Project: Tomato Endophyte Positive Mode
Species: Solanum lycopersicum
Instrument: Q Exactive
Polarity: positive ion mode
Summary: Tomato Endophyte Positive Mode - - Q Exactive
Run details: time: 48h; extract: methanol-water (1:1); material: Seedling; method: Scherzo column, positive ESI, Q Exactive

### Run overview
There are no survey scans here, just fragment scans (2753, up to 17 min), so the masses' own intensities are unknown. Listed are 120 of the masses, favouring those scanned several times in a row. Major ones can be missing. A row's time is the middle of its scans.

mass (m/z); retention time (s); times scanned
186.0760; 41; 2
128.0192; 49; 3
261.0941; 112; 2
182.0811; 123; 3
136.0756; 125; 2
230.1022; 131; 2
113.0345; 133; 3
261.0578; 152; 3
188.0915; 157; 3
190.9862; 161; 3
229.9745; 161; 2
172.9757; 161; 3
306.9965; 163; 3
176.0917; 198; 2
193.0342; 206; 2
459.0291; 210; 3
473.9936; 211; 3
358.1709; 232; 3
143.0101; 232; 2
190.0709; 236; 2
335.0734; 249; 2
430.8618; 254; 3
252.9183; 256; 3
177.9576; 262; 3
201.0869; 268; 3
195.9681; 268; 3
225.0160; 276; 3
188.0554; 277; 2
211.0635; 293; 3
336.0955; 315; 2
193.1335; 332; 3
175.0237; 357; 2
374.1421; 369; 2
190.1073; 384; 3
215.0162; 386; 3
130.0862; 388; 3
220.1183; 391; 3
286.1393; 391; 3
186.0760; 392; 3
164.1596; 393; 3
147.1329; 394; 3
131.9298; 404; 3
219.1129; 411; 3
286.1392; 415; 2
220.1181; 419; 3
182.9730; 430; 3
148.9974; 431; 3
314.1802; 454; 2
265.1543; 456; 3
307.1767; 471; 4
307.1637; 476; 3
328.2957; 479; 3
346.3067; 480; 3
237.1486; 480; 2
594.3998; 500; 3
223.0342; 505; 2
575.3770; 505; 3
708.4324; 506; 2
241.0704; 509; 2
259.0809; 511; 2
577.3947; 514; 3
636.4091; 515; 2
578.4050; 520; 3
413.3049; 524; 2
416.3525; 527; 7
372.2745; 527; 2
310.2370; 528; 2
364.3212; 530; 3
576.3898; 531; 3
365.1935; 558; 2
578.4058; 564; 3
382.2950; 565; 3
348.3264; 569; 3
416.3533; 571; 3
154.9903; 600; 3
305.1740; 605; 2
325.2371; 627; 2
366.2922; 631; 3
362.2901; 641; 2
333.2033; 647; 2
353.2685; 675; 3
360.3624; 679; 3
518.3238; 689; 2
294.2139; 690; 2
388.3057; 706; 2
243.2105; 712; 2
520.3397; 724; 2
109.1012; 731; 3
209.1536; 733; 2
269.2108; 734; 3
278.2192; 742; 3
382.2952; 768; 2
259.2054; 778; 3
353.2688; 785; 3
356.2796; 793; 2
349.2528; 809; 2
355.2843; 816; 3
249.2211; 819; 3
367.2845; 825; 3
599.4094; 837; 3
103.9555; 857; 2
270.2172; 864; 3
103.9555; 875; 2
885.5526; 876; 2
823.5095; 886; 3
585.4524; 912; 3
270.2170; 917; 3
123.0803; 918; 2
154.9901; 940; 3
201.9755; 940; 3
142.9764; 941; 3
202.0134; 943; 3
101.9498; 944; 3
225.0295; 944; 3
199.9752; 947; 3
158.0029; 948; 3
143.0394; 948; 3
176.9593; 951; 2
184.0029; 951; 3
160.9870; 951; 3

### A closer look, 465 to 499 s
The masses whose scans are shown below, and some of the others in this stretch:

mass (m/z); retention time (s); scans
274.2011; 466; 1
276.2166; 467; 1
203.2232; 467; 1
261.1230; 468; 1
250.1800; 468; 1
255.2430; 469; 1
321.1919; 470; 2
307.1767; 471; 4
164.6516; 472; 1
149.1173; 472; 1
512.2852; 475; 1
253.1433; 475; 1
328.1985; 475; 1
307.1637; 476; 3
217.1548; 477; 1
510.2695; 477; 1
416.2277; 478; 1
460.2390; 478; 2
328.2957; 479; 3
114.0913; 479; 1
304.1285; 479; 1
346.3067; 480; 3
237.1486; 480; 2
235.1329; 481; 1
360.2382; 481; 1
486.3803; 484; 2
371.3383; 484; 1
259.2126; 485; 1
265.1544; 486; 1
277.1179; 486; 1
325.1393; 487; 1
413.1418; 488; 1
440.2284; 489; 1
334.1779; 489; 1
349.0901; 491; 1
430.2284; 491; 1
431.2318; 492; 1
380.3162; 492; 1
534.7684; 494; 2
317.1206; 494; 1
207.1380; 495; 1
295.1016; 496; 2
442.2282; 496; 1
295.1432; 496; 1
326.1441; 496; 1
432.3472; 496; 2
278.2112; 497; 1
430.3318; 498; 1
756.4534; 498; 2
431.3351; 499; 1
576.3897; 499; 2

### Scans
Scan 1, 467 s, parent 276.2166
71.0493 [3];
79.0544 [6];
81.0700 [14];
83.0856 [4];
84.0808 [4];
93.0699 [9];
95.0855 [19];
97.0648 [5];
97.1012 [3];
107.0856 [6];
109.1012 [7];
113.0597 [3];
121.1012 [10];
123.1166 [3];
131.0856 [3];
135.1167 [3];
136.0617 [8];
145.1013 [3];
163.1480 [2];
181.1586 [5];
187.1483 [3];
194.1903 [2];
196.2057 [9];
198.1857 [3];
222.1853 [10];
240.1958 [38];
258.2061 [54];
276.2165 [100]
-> Ion C14H30NO4+, likely [M+H]+ of C14H29NO4; structure open.
Peaks: 71.0493 C4H7O+; 79.0544 C6H7+; 81.0700 C6H9+; 83.0856 C6H11+; 84.0808 C5H10N+; 93.0699 C7H9+; 95.0855 C7H11+; 97.0648 C6H9O+; 97.1012 C7H13+; 107.0856 C8H11+; 109.1012 C8H13+; 113.0597 C6H9O2+; 121.1012 C9H13+; 123.1166 C9H15+; 131.0856 C10H11+; 135.1167 C10H15+; 145.1013 C11H13+; 163.1480 C12H19+; 181.1586 C12H21O+; 187.1483 C14H19+; 194.1903 C13H24N+; 196.2057 C13H26N+ (CH4O4 lost); 198.1857 C12H24NO+ (C2H6O3 lost); 222.1853 C14H24NO+ (3 H2O lost); 240.1958 C14H26NO2+ (2 H2O lost); 258.2061 C14H28NO3+ (H2O lost); 276.2165 precursor

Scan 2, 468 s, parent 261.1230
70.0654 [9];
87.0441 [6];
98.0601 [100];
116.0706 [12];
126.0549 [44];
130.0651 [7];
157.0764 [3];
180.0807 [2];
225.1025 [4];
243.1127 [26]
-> Composition C14H17N2O3+; not identified further.
Peaks: 70.0654 C4H8N+; 87.0441 C4H7O2+; 98.0601 C5H8NO+; 116.0706 C5H10NO2+; 126.0549 C6H8NO2+; 130.0651 C9H8N+; 243.1127 C14H15N2O2+ (H2O lost)

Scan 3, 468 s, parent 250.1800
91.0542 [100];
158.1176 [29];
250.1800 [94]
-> Composition C15H24NO2+; not identified further.
Chance of each structure: C[N+](C)(CCCCCC(=O)O)Cc1ccccc1 as [M]+ (in silico) (0.09); CCOC(=O)C[N+](CC)(CC)Cc1ccccc1 as [M]+ (in silico) (0.04); 1-phenylmethoxy-3-piperidin-1-ylpropan-2-ol, OC(COCc1ccccc1)CN1CCCCC1 as [M+H]+ (0.04); something else (0.83)
Peaks: 91.0542 C7H7+; 158.1176 C8H16NO2+ (C7H8 lost); 250.1800 precursor

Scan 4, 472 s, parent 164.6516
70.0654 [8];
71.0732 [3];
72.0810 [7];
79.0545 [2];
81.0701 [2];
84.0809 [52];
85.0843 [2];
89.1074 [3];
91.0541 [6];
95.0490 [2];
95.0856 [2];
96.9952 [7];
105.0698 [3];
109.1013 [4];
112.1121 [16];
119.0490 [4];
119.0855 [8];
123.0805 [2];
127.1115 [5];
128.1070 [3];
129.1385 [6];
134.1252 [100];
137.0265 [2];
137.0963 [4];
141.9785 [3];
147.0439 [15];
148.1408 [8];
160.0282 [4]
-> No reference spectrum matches. No formula scored well.

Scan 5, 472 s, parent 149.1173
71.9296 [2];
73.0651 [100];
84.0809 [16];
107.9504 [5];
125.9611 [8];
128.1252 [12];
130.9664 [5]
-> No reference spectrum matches. No formula scored well. Low-mass fragments fit 84.0809 C5H10N+, 73.0651 C4H9O+. Commonly read as 84.0809 (lysine or pipecolate immonium), though other structures fit.

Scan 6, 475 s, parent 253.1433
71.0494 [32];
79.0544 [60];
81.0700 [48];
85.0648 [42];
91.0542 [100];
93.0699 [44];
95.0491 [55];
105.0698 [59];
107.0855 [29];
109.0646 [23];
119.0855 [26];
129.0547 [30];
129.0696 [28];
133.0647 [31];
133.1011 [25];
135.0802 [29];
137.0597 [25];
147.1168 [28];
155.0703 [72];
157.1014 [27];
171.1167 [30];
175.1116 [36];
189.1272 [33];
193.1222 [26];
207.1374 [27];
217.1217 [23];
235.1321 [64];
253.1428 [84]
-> Composition C14H21O4+; not identified further.
Chance of each structure for C14H20O4 [M+H]+: aspergillide C, CC1CCCC=CC2C=CC(O)C(CC(=O)O1)O2 (0.11); CC1CCCCC2C(=O)C=CC(O)C2CC(=O)O1 (0.03); something else (0.86)
Peaks: 71.0494 C4H7O+; 79.0544 C6H7+; 81.0700 C6H9+; 85.0648 C5H9O+; 91.0542 C7H7+; 93.0699 C7H9+; 95.0491 C6H7O+; 105.0698 C8H9+; 107.0855 C8H11+; 109.0646 C7H9O+; 119.0855 C9H11+; 129.0547 C6H9O3+; 129.0696 C10H9+; 133.0647 C9H9O+; 133.1011 C10H13+; 135.0802 C9H11O+; 137.0597 C8H9O2+; 147.1168 C11H15+; 155.0703 C8H11O3+ (C6H10O lost); 157.1014 C12H13+; 171.1167 C13H15+; 175.1116 C12H15O+ (C2H6O3 lost); 189.1272 C13H17O+ (CH2O2 + H2O lost); 193.1222 C12H17O2+ (C2H4O2 lost); 207.1374 C13H19O2+ (CH2O2 lost); 217.1217 C14H17O2+ (2 H2O lost); 235.1321 C14H19O3+ (H2O lost); 253.1428 precursor

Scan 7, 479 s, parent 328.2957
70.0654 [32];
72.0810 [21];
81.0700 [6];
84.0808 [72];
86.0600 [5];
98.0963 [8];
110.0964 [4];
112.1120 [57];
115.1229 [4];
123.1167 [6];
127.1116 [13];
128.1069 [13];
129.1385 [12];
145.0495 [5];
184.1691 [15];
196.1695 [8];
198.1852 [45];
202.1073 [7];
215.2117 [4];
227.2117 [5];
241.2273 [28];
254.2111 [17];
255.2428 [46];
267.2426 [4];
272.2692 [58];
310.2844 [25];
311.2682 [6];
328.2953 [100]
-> Tentative composition C18H38N3O2+.
Peaks: 70.0654 C4H8N+; 72.0810 C4H10N+; 81.0700 C6H9+; 84.0808 C5H10N+; 86.0600 C4H8NO+; 98.0963 C6H12N+; 110.0964 C7H12N+; 112.1120 C7H14N+; 115.1229 C6H15N2+; 123.1167 C9H15+; 127.1116 C8H15O+; 128.1069 C7H14NO+; 129.1385 C7H17N2+; 184.1691 C11H22NO+; 196.1695 C12H22NO+; 198.1852 C12H24NO+; 215.2117 C12H27N2O+; 227.2117 C13H27N2O+; 241.2273 C14H29N2O+ (C4H9NO lost); 254.2111 C15H28NO2+ (C3H10N2 lost); 255.2428 C15H31N2O+ (C3H7NO lost); 267.2426 C16H31N2O+ (C2H7NO lost); 272.2692 C15H34N3O+ (C3H4O lost); 310.2844 C18H36N3O+ (H2O lost); 311.2682 C18H35N2O2+ (NH3 lost); 328.2953 precursor

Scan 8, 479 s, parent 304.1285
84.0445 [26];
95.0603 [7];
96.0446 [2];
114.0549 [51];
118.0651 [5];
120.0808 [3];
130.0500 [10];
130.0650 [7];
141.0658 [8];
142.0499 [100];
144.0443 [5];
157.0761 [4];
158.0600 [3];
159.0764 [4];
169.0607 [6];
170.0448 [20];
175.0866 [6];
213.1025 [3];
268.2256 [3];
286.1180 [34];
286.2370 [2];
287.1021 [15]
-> Ion C15H18N3O4+, likely [M+H]+ of C15H17N3O4; structure open. Likely class: Carboxylic acids and derivatives.
Chance of each structure for C15H17N3O4 [M+H]+: NC(=O)CCC(NCC(=O)c1c[nH]c2ccccc12)C(=O)O (in silico) (0.22); something else (0.78)
Peaks: 84.0445 C4H6NO+; 95.0603 C5H7N2+; 114.0549 C5H8NO2+; 118.0651 C8H8N+; 130.0500 C5H8NO3+; 130.0650 C9H8N+; 141.0658 C6H9N2O2+; 142.0499 C6H8NO3+; 144.0443 C9H6NO+; 169.0607 C7H9N2O3+; 170.0448 C7H8NO4+; 175.0866 C10H11N2O+; 286.1180 C15H16N3O3+ (H2O lost); 287.1021 C15H15N2O4+ (NH3 lost)

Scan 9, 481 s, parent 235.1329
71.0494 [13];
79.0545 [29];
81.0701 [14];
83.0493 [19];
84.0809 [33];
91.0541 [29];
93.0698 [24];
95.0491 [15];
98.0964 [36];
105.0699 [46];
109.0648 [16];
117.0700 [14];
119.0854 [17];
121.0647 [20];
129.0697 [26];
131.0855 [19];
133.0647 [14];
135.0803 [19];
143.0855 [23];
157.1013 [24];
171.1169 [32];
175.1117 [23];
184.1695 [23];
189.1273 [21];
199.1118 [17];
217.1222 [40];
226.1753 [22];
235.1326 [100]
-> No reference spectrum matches. No formula scored well. Mass differences fit H2O to 217.1222, CH2O2 to 189.1273, C2H4O2 to 175.1117, CH2O2 + H2O to 171.1169. Low-mass fragments fit 171.1169 C13H15+, 157.1013 C12H13+, 143.0855 C11H11+, 135.0803 C9H11O+, 131.0855 C10H11+, 129.0697 C10H9+, 121.0647 C8H9O+, 119.0854 C9H11+, 117.0700 C9H9+, 109.0648 C7H9O+, 105.0699 C8H9+, 98.0964 C6H12N+, 95.0491 C6H7O+, 93.0698 C7H9+, 91.0541 C7H7+, 84.0809 C5H10N+, 83.0493 C5H7O+, 81.0701 C6H9+, 79.0545 C6H7+, 71.0494 C4H7O+. Commonly read as 91.0541 (benzyl or tropylium), 84.0809 (lysine or pipecolate immonium), though other structures fit.

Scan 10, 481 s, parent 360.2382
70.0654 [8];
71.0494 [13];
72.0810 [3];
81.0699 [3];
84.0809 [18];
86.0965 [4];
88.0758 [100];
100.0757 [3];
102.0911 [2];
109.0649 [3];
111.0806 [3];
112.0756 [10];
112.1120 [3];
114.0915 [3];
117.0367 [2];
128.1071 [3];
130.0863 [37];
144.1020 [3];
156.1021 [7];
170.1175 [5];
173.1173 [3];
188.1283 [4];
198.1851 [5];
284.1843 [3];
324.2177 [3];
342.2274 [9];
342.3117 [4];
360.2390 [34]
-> Tentative composition C18H34NO6+.
Peaks: 70.0654 C4H8N+; 71.0494 C4H7O+; 84.0809 C5H10N+; 86.0965 C5H12N+; 88.0758 C4H10NO+; 112.0756 C6H10NO+; 130.0863 C6H12NO2+; 156.1021 C8H14NO2+; 170.1175 C9H16NO2+; 198.1851 C12H24NO+; 342.2274 C18H32NO5+ (H2O lost); 360.2390 precursor

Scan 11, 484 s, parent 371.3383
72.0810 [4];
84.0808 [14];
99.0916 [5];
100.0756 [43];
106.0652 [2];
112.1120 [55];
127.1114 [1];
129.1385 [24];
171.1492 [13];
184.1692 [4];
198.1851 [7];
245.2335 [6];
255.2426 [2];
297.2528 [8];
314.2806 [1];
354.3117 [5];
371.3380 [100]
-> Ion C20H43N4O2+, likely [M+H]+ of C20H42N4O2; structure open.
Peaks: 72.0810 C4H10N+; 84.0808 C5H10N+; 99.0916 C5H11N2+; 100.0756 C5H10NO+; 112.1120 C7H14N+; 129.1385 C7H17N2+; 171.1492 C9H19N2O+; 184.1692 C11H22NO+; 198.1851 C12H24NO+; 245.2335 C12H29N4O+; 255.2426 C15H31N2O+; 297.2528 C17H33N2O2+ (C3H10N2 lost); 354.3117 C20H40N3O2+ (NH3 lost); 371.3380 precursor

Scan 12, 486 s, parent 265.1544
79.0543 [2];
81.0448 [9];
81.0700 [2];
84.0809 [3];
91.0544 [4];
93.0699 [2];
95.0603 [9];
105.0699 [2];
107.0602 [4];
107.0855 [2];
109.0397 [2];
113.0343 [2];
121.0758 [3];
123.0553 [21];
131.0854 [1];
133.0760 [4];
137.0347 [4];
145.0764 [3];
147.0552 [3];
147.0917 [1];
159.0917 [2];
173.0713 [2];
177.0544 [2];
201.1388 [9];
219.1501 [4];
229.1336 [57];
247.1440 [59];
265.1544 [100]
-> Ion C14H21N2O3+, likely [M+H]+ of C14H20N2O3; structure open.
Peaks: 81.0448 C4H5N2+; 84.0809 C5H10N+; 91.0544 C7H7+; 95.0603 C5H7N2+; 107.0602 C6H7N2+; 121.0758 C7H9N2+; 123.0553 C6H7N2O+; 133.0760 C8H9N2+; 137.0347 C6H5N2O2+; 145.0764 C9H9N2+; 147.0552 C8H7N2O+; 201.1388 C13H17N2+ (CH2O2 + H2O lost); 219.1501 C13H19N2O+ (CH2O2 lost); 229.1336 C14H17N2O+ (2 H2O lost); 247.1440 C14H19N2O2+ (H2O lost); 265.1544 precursor

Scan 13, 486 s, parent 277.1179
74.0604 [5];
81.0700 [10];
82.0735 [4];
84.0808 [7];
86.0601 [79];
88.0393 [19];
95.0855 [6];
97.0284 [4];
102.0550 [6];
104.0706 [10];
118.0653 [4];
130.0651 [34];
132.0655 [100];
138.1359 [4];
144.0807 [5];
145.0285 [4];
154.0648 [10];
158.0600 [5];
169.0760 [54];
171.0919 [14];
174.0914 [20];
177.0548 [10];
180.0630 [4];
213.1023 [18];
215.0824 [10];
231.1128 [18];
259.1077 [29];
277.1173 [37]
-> Ion C14H17N2O4+, likely [M+H]+ of C14H16N2O4; structure open. Likely class: Carboxylic acids and derivatives.
Peaks: 74.0604 C3H8NO+; 81.0700 C6H9+; 84.0808 C5H10N+; 86.0601 C4H8NO+; 88.0393 C3H6NO2+; 95.0855 C7H11+; 102.0550 C4H8NO2+; 104.0706 C4H10NO2+; 130.0651 C9H8N+; 132.0655 C5H10NO3+; 144.0807 C10H10N+; 145.0285 C9H5O2+; 154.0648 C11H8N+; 158.0600 C10H8NO+; 169.0760 C11H9N2+; 171.0919 C11H11N2+; 174.0914 C11H12NO+; 177.0548 C10H9O3+; 213.1023 C13H13N2O+ (CH2O2 + H2O lost); 215.0824 C12H11N2O2+ (C2H6O2 lost); 231.1128 C13H15N2O2+ (CH2O2 lost); 259.1077 C14H15N2O3+ (H2O lost); 277.1173 precursor

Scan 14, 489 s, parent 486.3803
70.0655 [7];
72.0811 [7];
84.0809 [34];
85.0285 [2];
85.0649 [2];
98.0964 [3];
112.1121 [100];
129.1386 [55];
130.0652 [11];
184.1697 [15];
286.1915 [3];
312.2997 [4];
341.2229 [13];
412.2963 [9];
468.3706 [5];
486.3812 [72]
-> Ion C28H48N5O2+, likely [M+H]+ of C28H47N5O2; structure open. Likely class: Indoles and derivatives.
Peaks: 70.0655 C4H8N+; 72.0811 C4H10N+; 84.0809 C5H10N+; 112.1121 C7H14N+; 129.1386 C7H17N2+; 130.0652 C9H8N+; 184.1697 C11H22NO+; 312.2997 C18H38N3O+; 341.2229 C21H29N2O2+; 412.2963 C25H38N3O2+ (C3H10N2 lost); 468.3706 C28H46N5O+ (H2O lost); 486.3812 precursor

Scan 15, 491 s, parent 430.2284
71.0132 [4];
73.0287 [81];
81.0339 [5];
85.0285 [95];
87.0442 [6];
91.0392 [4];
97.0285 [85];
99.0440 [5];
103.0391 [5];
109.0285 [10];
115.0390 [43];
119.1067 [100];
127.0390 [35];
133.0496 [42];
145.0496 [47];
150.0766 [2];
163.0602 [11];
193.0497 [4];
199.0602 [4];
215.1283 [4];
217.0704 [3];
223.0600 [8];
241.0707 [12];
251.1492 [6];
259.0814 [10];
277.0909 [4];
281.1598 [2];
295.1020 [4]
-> Level 3: related to the [M+NH4]+ ion of 3-Hexenylvicianoside, CCC=CCCOC1OC(COC2OCC(O)C(O)C2O)C(O)C(O)C1O, with +H2O (+18.0106 Da). (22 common, 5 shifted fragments) Ion formula C17H36NO11+. The formula is firmer than the structure.
Peaks: 73.0287 C3H5O2+; 85.0285 C4H5O2+; 87.0442 C4H7O2+; 91.0392 C3H7O3+; 97.0285 C5H5O2+; 99.0440 C5H7O2+; 103.0391 C4H7O3+; 109.0285 C6H5O2+; 115.0390 C5H7O3+; 119.1067 C6H15O2+; 127.0390 C6H7O3+; 133.0496 C5H9O4+; 145.0496 C6H9O4+; 150.0766 C5H12NO4+; 163.0602 C6H11O5+; 193.0497 C10H9O4+; 199.0602 C9H11O5+; 215.1283 C11H19O4+; 217.0704 C9H13O6+; 223.0600 C11H11O5+; 251.1492 C11H23O6+; 281.1598 C12H25O7+

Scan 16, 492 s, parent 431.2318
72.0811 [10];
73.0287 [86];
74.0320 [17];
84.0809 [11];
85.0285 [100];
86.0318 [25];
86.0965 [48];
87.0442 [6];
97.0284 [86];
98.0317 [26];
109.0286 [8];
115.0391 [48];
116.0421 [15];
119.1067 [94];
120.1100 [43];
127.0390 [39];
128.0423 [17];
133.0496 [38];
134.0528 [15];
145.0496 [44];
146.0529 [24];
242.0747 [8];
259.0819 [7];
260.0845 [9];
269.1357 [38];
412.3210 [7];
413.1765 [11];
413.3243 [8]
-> Composition C17H36NO11+; not identified further. What was isolated is the M+1 isotope of that ion.

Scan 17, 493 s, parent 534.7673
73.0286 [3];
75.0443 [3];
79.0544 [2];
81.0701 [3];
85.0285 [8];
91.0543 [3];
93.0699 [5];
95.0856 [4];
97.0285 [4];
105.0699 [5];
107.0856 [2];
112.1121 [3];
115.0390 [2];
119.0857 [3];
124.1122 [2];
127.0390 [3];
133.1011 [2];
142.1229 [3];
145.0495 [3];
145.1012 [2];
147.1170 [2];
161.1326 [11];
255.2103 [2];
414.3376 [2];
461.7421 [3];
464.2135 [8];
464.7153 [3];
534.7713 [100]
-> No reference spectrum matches. No formula scored well. Low-mass fragments fit 161.1326 C12H17+, 147.1170 C11H15+, 145.1012 C11H13+, 142.1229 C8H16NO+, 133.1011 C10H13+, 127.0390 C6H7O3+, 124.1122 C8H14N+, 119.0857 C9H11+, 115.0390 C5H7O3+, 112.1121 C7H14N+, 107.0856 C8H11+, 105.0699 C8H9+, 97.0285 C5H5O2+, 95.0856 C7H11+, 93.0699 C7H9+, 91.0543 C7H7+, 85.0285 C4H5O2+, 81.0701 C6H9+, 79.0544 C6H7+, 75.0443 C3H7O2+, 73.0286 C3H5O2+. Commonly read as 91.0543 (benzyl or tropylium), though other structures fit.

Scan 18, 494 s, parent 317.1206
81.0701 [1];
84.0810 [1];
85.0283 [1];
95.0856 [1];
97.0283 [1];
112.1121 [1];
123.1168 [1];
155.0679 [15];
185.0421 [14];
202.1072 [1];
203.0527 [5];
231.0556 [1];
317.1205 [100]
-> Ion C12H22NaO8+, likely [M+Na]+ of C12H22O8; structure open.
Peaks: 85.0283 C4H5O2+; 95.0856 C7H11+; 123.1168 C9H15+; 155.0679 C6H12NaO3+; 185.0421 C6H10NaO5+; 203.0527 C6H12NaO6+; 317.1205 precursor

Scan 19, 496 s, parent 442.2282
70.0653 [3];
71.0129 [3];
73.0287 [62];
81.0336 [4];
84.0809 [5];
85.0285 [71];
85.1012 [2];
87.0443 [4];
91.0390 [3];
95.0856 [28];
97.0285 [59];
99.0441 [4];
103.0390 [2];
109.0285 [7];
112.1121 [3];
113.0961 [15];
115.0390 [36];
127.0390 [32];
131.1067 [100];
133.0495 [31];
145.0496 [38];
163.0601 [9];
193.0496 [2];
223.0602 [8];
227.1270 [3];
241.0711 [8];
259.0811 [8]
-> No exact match. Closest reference: 3-Hexenylvicianoside, CCC=CCCOC1OC(COC2OCC(O)C(O)C2O)C(O)C(O)C1O ([M+NH4]+ 412.2177), shifted by +30.0106 (+CH2O). 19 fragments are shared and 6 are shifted. That gives C18H32O11 ([M+NH4]+). The link is tentative.
Peaks: 73.0287 C3H5O2+; 85.0285 C4H5O2+; 87.0443 C4H7O2+; 91.0390 C3H7O3+; 97.0285 C5H5O2+; 99.0441 C5H7O2+; 103.0390 C4H7O3+; 109.0285 C6H5O2+; 113.0961 C7H13O+; 115.0390 C5H7O3+; 127.0390 C6H7O3+; 131.1067 C7H15O2+; 133.0495 C5H9O4+; 145.0496 C6H9O4+; 163.0601 C6H11O5+; 193.0496 C10H9O4+; 223.0602 C11H11O5+; 227.1270 C12H19O4+; 241.0711 C11H13O6+

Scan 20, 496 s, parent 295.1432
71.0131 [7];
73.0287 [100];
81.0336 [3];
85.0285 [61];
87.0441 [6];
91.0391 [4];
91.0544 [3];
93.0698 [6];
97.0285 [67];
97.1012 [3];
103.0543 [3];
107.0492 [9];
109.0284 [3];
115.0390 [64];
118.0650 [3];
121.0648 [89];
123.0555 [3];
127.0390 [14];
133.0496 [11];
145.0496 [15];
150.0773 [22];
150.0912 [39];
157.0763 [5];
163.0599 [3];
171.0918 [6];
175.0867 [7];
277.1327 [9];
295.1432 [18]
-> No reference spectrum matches. Formula candidates: C10H23N4O4S+, score 0.69; C18H19N2O2+, score 0.19. Top candidate: [M+H]+ of C10H22N4O4S. Under C10H23N4O4S+: fragment formulas: 277.1327 C10H21N4O3S+, 157.0763 C10H9N2+, 150.0912 C9H12NO+, 145.0496 C6H9O4+, 133.0496 C5H9O4+, 127.0390 C6H7O3+, 121.0648 C8H9O+, 115.0390 C5H7O3+, 107.0492 C7H7O+, 97.0285 C5H5O2+, 93.0698 C7H9+, 87.0441 C4H7O2+, 85.0285 C4H5O2+, 73.0287 C3H5O2+, 71.0131 C3H3O2+.

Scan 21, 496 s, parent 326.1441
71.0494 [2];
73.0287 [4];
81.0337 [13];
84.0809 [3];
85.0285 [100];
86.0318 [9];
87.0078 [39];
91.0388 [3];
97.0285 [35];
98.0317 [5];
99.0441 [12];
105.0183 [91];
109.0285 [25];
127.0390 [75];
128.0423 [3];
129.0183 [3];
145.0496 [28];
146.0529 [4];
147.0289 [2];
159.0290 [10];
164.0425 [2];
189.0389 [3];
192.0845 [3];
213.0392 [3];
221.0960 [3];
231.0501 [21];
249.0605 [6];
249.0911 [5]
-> Ion C12H24NO9+, likely [M+NH4]+ of C12H20O9; structure open. Likely class: Organooxygen compounds.
Chance of each structure for C12H20O9 [M+NH4]+: CC(C)OC1OC(COC(=O)CC(=O)O)C(O)C(O)C1O (in silico) (0.15); CCCOC1OC(COC(=O)CC(=O)O)C(O)C(O)C1O (in silico) (0.07); something else (0.78)
Peaks: 81.0337 C5H5O+; 85.0285 C4H5O2+; 87.0078 C3H3O3+; 97.0285 C5H5O2+; 99.0441 C5H7O2+; 105.0183 C3H5O4+; 109.0285 C6H5O2+; 127.0390 C6H7O3+; 145.0496 C6H9O4+; 159.0290 C6H7O5+; 231.0501 C9H11O7+; 249.0605 C9H13O8+

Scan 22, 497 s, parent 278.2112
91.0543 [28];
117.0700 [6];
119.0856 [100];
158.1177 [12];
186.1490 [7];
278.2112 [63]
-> Composition C17H28NO2+; not identified further.
Peaks: 91.0543 C7H7+; 117.0700 C9H9+; 119.0856 C9H11+; 158.1177 C8H16NO2+; 186.1490 C10H20NO2+ (C7H8 lost); 278.2112 precursor

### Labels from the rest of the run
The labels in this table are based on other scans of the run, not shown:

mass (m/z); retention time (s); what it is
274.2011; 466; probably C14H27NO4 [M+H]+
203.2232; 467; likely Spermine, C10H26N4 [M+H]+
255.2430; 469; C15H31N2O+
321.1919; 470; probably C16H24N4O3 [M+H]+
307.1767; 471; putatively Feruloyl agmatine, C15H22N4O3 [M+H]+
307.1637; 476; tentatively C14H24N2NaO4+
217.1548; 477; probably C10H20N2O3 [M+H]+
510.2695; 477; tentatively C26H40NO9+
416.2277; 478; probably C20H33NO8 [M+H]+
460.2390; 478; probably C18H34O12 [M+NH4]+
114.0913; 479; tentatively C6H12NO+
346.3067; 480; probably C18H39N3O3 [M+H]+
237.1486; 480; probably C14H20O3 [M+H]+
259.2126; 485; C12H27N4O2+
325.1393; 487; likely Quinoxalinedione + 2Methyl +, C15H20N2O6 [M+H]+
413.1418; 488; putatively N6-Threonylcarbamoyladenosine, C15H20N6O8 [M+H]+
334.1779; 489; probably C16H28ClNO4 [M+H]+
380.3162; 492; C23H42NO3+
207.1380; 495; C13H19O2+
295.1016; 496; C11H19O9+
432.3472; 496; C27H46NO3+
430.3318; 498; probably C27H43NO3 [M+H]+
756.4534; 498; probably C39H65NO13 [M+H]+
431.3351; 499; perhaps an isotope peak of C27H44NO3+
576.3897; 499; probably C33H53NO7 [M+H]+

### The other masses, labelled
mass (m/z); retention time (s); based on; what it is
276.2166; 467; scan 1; probably C14H29NO4 [M+H]+
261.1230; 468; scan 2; C14H17N2O3+
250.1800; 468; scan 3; C15H24NO2+
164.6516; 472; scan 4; no label
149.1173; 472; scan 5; no label
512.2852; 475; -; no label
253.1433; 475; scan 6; C14H21O4+
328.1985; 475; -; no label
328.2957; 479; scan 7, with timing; probably [M+H-H2O]+ of the molecule that gives 346.3067 (C18H39N3O3)
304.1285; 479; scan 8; probably C15H17N3O4 [M+H]+
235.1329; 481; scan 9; no label
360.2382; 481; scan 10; tentatively C18H34NO6+
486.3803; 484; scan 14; probably C28H47N5O2 [M+H]+
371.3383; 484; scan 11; probably C20H42N4O2 [M+H]+
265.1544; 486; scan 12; probably C14H20N2O3 [M+H]+
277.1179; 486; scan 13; probably C14H16N2O4 [M+H]+
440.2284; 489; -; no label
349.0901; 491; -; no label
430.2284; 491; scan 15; C17H36NO11+
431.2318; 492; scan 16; perhaps an isotope peak of C17H36NO11+
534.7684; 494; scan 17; no label
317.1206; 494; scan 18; probably C12H22O8 [M+Na]+
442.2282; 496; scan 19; probably C18H32O11 [M+NH4]+
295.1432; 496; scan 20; no label
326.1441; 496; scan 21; probably C12H20O9 [M+NH4]+
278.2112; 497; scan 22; C17H28NO2+

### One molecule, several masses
- At 480 s, 2 masses probably come from one molecule, C18H39N3O3: 346.3067 [M+H]+ and 328.2957 [M+H-H2O]+.